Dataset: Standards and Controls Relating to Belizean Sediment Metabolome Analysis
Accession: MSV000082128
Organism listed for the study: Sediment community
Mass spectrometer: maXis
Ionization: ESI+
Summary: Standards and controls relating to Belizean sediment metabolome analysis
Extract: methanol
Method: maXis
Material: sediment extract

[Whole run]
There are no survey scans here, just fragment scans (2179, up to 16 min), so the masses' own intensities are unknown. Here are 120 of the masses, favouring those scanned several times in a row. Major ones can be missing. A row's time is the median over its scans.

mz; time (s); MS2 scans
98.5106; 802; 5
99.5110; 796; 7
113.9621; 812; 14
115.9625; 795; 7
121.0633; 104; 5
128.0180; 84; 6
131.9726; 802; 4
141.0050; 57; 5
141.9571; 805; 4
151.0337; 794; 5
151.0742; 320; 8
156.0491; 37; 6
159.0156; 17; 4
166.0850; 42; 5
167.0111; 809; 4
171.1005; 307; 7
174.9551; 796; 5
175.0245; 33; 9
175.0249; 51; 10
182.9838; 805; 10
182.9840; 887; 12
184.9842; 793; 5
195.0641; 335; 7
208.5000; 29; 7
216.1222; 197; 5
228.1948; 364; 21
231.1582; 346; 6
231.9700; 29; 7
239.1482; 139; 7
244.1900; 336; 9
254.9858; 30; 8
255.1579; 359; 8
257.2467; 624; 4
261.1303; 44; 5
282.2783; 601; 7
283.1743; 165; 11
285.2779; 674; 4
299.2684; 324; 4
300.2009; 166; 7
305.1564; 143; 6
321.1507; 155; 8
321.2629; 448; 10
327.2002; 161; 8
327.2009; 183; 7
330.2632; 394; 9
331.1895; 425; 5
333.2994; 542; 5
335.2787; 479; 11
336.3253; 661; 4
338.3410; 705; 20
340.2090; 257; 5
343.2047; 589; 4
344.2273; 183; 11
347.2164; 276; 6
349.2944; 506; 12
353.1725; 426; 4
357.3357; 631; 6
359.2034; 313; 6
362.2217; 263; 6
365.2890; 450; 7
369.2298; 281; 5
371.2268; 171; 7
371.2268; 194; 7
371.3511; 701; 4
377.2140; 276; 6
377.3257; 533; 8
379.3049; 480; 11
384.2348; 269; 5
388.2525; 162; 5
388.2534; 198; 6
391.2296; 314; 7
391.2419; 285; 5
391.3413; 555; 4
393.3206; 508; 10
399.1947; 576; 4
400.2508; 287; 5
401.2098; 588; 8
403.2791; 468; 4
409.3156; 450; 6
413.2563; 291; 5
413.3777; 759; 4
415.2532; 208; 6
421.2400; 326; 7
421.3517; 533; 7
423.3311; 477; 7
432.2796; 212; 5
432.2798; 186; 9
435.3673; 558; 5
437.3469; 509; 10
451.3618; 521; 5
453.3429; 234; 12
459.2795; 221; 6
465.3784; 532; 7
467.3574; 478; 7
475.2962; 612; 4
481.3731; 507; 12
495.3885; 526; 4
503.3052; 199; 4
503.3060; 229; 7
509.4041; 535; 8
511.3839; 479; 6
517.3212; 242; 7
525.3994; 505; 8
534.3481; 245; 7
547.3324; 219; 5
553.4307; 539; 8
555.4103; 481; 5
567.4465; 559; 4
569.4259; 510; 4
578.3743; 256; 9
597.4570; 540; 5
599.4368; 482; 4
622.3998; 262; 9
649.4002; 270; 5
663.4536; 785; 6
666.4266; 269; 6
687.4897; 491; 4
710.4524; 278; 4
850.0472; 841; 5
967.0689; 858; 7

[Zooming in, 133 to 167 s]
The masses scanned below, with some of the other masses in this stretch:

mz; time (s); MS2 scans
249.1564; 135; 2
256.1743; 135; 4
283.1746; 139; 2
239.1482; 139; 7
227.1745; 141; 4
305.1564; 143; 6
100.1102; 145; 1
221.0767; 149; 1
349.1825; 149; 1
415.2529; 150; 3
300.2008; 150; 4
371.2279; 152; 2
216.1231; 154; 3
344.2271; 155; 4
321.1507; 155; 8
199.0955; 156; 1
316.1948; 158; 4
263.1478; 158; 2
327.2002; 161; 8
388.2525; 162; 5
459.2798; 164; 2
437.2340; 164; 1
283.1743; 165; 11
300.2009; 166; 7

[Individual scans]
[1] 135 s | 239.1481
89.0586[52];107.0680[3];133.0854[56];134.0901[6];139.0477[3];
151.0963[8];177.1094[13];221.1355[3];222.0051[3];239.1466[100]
[M+H]+ of C10H22O6; best candidate, uncertain: pentaethylene glycol, OCCOCCOCCOCCOCCO. This spectrum alone may not be enough to confirm it.
Fragment ions:
- 239.1466: C10H23O6+ (precursor)
- 151.0963: C6H15O4+ (C4H8O2 lost)
- 133.0854: C6H13O3+ (C4H10O3 lost)
- 89.0586: C4H9O2+ (C6H14O4 lost)
Chance of each structure for C10H22O6 [M+H]+:
- pentaethylene glycol, OCCOCCOCCOCCOCCO, p=0.53
- something else, p=0.47

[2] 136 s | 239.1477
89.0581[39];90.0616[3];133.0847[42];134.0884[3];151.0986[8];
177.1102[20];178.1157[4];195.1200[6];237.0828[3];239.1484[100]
Candidate ion formulas, none certain: C9H20N4NaO2+, score 0.09. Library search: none.

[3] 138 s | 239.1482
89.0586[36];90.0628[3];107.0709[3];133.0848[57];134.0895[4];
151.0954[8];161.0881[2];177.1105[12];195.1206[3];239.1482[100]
Likely pentaethylene glycol, OCCOCCOCCOCCOCCO (C10H22O6, [M+H]+). Likely class: Organooxygen compounds.
Fragment ions:
- 239.1482: C10H23O6+ (precursor)
- 195.1206: C8H19O5+ (C2H4O lost)
- 177.1105: C8H17O4+ (*CCOCCOCCOCCO)
- 151.0954: C6H15O4+ (*OCCOCCOCCO)
- 133.0848: C6H13O3+ (*CCOCCOCCO)
- 89.0586: C4H9O2+ (*CCOCCO)
Chance of each structure for C10H22O6 [M+H]+:
- pentaethylene glycol, OCCOCCOCCOCCOCCO, p=0.87
- something else, p=0.13

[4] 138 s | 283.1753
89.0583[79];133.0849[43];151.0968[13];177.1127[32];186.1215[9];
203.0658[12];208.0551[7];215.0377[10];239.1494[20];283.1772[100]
Low-mass fragments fit 151.0968 C7H11N4+, 133.0849 C6H13O3+. Candidate ion formulas, none certain: C13H23N4O3+, score 0.12. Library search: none.

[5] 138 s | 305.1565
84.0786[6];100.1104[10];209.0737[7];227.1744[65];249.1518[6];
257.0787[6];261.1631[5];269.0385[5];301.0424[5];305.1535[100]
Best ion formula, uncertain: C12H26NaO7+. This ion alone may not settle the call.

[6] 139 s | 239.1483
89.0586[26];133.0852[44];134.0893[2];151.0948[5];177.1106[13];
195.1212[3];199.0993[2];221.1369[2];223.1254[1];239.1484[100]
Likely pentaethylene glycol, OCCOCCOCCOCCOCCO (C10H22O6, [M+H]+). Likely class: Organooxygen compounds.
Fragment ions:
- 239.1484: C10H23O6+ (precursor)
- 221.1369: C10H21O5+ (H2O lost)
- 195.1212: C8H19O5+ (C2H4O lost)
- 177.1106: C8H17O4+ (*CCOCCOCCOCCO)
- 151.0948: C6H15O4+ (*OCCOCCOCCO)
- 133.0852: C6H13O3+ (*CCOCCOCCO)
- 89.0586: C4H9O2+ (*CCOCCO)
Chance of each structure for C10H22O6 [M+H]+:
- pentaethylene glycol, OCCOCCOCCOCCOCCO, p=0.87
- something else, p=0.13

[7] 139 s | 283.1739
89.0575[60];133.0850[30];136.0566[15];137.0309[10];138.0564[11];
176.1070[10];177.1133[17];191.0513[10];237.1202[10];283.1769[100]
Low-mass fragments fit 133.0850 C6H13O3+. Formula: undetermined. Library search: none.

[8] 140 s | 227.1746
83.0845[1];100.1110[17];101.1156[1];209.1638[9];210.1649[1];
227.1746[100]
Composition C12H23N2O2+; not identified further.
Fragment ions:
- 227.1746: C12H23N2O2+ (precursor)
- 209.1638: C12H21N2O+ (H2O lost)
- 100.1110: C6H14N+ (C6H9NO2 lost)
- 83.0845: C6H11+ (C6H12N2O2 lost)

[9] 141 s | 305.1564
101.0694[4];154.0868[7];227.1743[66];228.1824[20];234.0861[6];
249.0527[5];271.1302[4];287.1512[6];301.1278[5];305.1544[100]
Best ion formula, uncertain: C12H26NaO7+. This ion alone may not settle the call.

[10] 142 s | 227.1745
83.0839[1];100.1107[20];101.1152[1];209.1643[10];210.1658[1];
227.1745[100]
[M+H]+ of C12H22N2O2; best candidate, uncertain: 1,8-diazacyclotetradecane-2,7-dione, O=C1CCCCC(=O)NCCCCCCN1.
Fragment ions:
- 227.1745: C12H23N2O2+ (precursor)
- 209.1643: C12H21N2O+ (H2O lost)
- 100.1107: C6H14N+ (C6H9NO2 lost)
Chance of each structure for C12H22N2O2 [M+H]+:
- 1,8-diazacyclotetradecane-2,7-dione, O=C1CCCCC(=O)NCCCCCCN1, p=0.64
- something else, p=0.36

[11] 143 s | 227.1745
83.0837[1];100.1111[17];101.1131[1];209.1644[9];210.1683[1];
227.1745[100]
C12H23N2O2+; most likely C12H22N2O2 as [M+H]+. No structure assigned. This scan alone may not settle the call.
Fragment ions:
- 227.1745: C12H23N2O2+ (precursor)
- 100.1111: C6H14N+ (C6H9NO2 lost)
Chance of each structure for C12H22N2O2 [M+H]+:
- 1,8-diazacyclotetradecane-2,7-dione, O=C1CCCCC(=O)NCCCCCCN1, p=0.13
- something else, p=0.87

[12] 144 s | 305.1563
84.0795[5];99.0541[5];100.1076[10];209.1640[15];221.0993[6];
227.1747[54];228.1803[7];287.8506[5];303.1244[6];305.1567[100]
Low-mass fragments fit 99.0541 C4H7N2O+, 84.0795 C5H10N+. Formula: undetermined. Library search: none.

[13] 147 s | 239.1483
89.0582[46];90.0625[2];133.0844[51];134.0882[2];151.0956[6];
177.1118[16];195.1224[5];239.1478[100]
[M+H]+ of C10H22O6; best candidate, uncertain: pentaethylene glycol, OCCOCCOCCOCCOCCO. This spectrum alone may not be enough to confirm it.
Fragment ions:
- 239.1478: C10H23O6+ (precursor)
- 177.1118: C8H17O4+ (C2H6O2 lost)
- 151.0956: C6H15O4+ (C4H8O2 lost)
- 133.0844: C6H13O3+ (C4H10O3 lost)
- 89.0582: C4H9O2+ (C6H14O4 lost)
Chance of each structure for C10H22O6 [M+H]+:
- pentaethylene glycol, OCCOCCOCCOCCOCCO, p=0.64
- something else, p=0.36

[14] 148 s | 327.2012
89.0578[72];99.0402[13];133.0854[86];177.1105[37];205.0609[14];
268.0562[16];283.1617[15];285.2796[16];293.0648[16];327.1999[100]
[M+H]+ of C14H30O8; best candidate, uncertain: heptaethylene glycol, OCCOCCOCCOCCOCCOCCOCCO. Some main peaks are unassigned, so the spectrum may be mixed.

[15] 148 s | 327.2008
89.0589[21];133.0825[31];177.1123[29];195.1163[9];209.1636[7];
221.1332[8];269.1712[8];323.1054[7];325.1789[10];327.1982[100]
Best ion formula, uncertain: C14H31O8+.

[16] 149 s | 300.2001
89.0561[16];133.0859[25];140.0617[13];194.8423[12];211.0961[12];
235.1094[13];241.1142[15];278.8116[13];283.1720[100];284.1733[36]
Mass differences fit NH3 to 283.1720. Formula: undetermined. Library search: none.

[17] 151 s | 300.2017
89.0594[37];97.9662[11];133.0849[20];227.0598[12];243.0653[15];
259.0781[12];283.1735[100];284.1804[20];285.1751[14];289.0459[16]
Mass differences fit NH3 to 283.1735. Low-mass fragments fit 89.0594 C4H9O2+. Formula: undetermined. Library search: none.

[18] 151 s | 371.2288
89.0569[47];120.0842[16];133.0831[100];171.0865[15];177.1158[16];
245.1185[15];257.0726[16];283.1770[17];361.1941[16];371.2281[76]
Low-mass fragments fit 171.0865 C6H11N4O2+. Formula: undetermined. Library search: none.

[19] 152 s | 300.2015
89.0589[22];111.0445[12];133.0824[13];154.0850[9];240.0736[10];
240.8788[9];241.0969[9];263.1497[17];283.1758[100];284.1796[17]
Best ion formula, uncertain: C12H30NO7+. This ion alone may not settle the call.

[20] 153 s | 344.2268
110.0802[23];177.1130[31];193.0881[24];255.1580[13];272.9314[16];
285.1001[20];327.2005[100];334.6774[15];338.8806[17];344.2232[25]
Best ion formula, uncertain: C14H34NO8+.

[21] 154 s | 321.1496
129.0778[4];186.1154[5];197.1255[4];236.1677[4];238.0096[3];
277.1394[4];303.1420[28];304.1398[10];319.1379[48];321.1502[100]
Formula: undetermined. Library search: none.

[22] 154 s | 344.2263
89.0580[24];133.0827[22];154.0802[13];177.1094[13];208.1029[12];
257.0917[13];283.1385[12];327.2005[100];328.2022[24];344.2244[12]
Best ion formula, uncertain: C14H34NO8+. This spectrum alone may not be enough to confirm it.

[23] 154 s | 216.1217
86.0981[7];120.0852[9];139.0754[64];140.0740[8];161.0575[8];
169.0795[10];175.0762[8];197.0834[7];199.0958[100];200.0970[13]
Best ion formula, uncertain: C10H18NO4+. This ion alone may not settle the call.
Fragment ions:
- 199.0958: C10H15O4+ (NH3 lost)

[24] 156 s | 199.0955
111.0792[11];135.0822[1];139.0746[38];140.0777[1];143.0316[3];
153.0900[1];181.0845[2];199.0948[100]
Mass differences fit C2H4O2 to 139.0746. Candidate ion formulas, none certain: C10H15O4+, score 0.81. If right, neutral C10H14O4, [M+H]+. Assuming C10H15O4+: assigned ions: 181.0845 C10H13O3+, 139.0746 C8H11O2+, 111.0792 C7H11O+. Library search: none.

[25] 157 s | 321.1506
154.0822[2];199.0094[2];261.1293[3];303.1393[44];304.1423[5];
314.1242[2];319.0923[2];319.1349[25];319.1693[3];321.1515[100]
Mass differences fit H2O to 303.1393. Candidate ion formulas, none certain: C18H25O3S+, score 0.58. If right, neutral C18H24O3S, [M+H]+. Assuming C18H25O3S+: assigned ions: 303.1393 C18H23O2S+, 261.1293 C16H21OS+. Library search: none.

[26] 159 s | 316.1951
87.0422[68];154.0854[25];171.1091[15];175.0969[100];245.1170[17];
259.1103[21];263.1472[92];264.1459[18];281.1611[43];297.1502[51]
Low-mass fragments fit 154.0854 C8H12NO2+. Formula: undetermined. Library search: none.

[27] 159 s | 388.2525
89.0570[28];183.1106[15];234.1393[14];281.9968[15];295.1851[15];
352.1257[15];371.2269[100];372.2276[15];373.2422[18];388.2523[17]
Formula: undetermined. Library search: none.

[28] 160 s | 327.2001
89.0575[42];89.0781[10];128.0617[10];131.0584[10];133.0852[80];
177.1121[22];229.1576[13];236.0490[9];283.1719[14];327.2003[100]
[M+H]+ of C14H30O8: heptaethylene glycol, OCCOCCOCCOCCOCCOCCOCCO.

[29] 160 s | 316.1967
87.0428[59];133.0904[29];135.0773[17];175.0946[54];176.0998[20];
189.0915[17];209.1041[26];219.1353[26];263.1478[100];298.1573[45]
Low-mass fragments fit 87.0428 C4H7O2+. Formula: undetermined. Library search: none.

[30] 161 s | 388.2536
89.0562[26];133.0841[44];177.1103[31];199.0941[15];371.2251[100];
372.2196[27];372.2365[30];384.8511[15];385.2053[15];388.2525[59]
Best ion formula, uncertain: C16H38NO9+.

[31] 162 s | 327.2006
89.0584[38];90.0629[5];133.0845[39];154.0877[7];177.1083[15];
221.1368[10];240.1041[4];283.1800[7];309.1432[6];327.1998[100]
[M+H]+ of C14H30O8; best candidate, uncertain: heptaethylene glycol, OCCOCCOCCOCCOCCOCCOCCO. This scan alone may not settle the call.
Fragment ions:
- 327.1998: C14H31O8+ (precursor)
- 221.1368: C10H21O5+ (C4H10O3 lost)
- 133.0845: C6H13O3+ (C8H18O5 lost)
- 89.0584: C4H9O2+
Chance of each structure for C14H30O8 [M+H]+:
- heptaethylene glycol, OCCOCCOCCOCCOCCOCCOCCO, p=0.57
- something else, p=0.43

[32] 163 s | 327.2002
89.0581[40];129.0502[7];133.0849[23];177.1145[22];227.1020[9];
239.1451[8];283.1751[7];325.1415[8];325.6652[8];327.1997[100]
[M+H]+ of C14H30O8: heptaethylene glycol, OCCOCCOCCOCCOCCOCCOCCO.

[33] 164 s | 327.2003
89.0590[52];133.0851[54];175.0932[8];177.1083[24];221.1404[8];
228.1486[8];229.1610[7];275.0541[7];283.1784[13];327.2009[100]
[M+H]+ of C14H30O8; best candidate, uncertain: heptaethylene glycol, OCCOCCOCCOCCOCCOCCOCCO.

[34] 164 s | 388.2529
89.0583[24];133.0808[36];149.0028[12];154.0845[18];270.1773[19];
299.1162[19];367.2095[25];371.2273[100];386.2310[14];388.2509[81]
Best ion formula, uncertain: C16H38NO9+.

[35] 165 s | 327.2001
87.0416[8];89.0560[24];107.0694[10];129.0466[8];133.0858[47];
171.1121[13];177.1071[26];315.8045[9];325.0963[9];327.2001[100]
[M+H]+ of C14H30O8; best candidate, uncertain: heptaethylene glycol, OCCOCCOCCOCCOCCOCCOCCO.

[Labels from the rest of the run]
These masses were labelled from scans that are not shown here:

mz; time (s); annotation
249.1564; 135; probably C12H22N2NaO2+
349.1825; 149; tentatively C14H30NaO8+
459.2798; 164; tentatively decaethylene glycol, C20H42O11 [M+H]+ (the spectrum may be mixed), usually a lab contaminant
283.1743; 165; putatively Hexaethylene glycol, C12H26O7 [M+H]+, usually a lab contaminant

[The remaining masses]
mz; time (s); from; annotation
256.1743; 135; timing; probably [M+NH4]+ of the molecule that gives 239.1482 (likely pentaethylene glycol), usually a lab contaminant
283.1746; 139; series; likely a PEG-type polymer or detergent, one of a series 44.026 Da apart in neutral mass
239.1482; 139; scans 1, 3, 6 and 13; likely pentaethylene glycol, C10H22O6 [M+H]+, usually a lab contaminant
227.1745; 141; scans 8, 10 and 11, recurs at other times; tentatively 1,8-diazacyclotetradecane-2,7-dione, C12H22N2O2 [M+H]+, usually a lab contaminant (perhaps background, or a peak's tail)
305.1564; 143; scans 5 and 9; tentatively C12H26NaO7+
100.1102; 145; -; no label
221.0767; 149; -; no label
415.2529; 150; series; likely a PEG-type polymer or detergent, one of a series 44.026 Da apart in neutral mass
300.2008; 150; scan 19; tentatively C12H30NO7+, in a PEG-type series, so probably a contaminant
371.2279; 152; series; likely a PEG-type polymer or detergent, one of a series 44.026 Da apart in neutral mass
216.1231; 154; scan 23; tentatively C10H18NO4+
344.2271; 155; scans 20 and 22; tentatively C14H34NO8+, in a PEG-type series, so probably a contaminant
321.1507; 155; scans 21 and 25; no label
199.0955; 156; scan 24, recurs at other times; no label (perhaps background, or a peak's tail)
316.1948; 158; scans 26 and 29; no label
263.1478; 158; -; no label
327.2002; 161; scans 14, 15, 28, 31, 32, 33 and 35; likely heptaethylene glycol, C14H30O8 [M+H]+, usually a lab contaminant
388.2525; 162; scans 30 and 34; tentatively C16H38NO9+, in a PEG-type series, so probably a contaminant
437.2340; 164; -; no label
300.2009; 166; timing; probably [M+NH4]+ of the molecule that gives 283.1743 (putatively Hexaethylene glycol), usually a lab contaminant

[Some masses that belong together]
- At 139 s, 2 masses probably come from one molecule, likely pentaethylene glycol (C10H22O6), usually a lab contaminant: 239.1482 [M+H]+ and 256.1743 [M+NH4]+.
- At 165 s, 2 masses probably come from one molecule, putatively Hexaethylene glycol (C12H26O7), usually a lab contaminant: 283.1743 [M+H]+ and 300.2009 [M+NH4]+.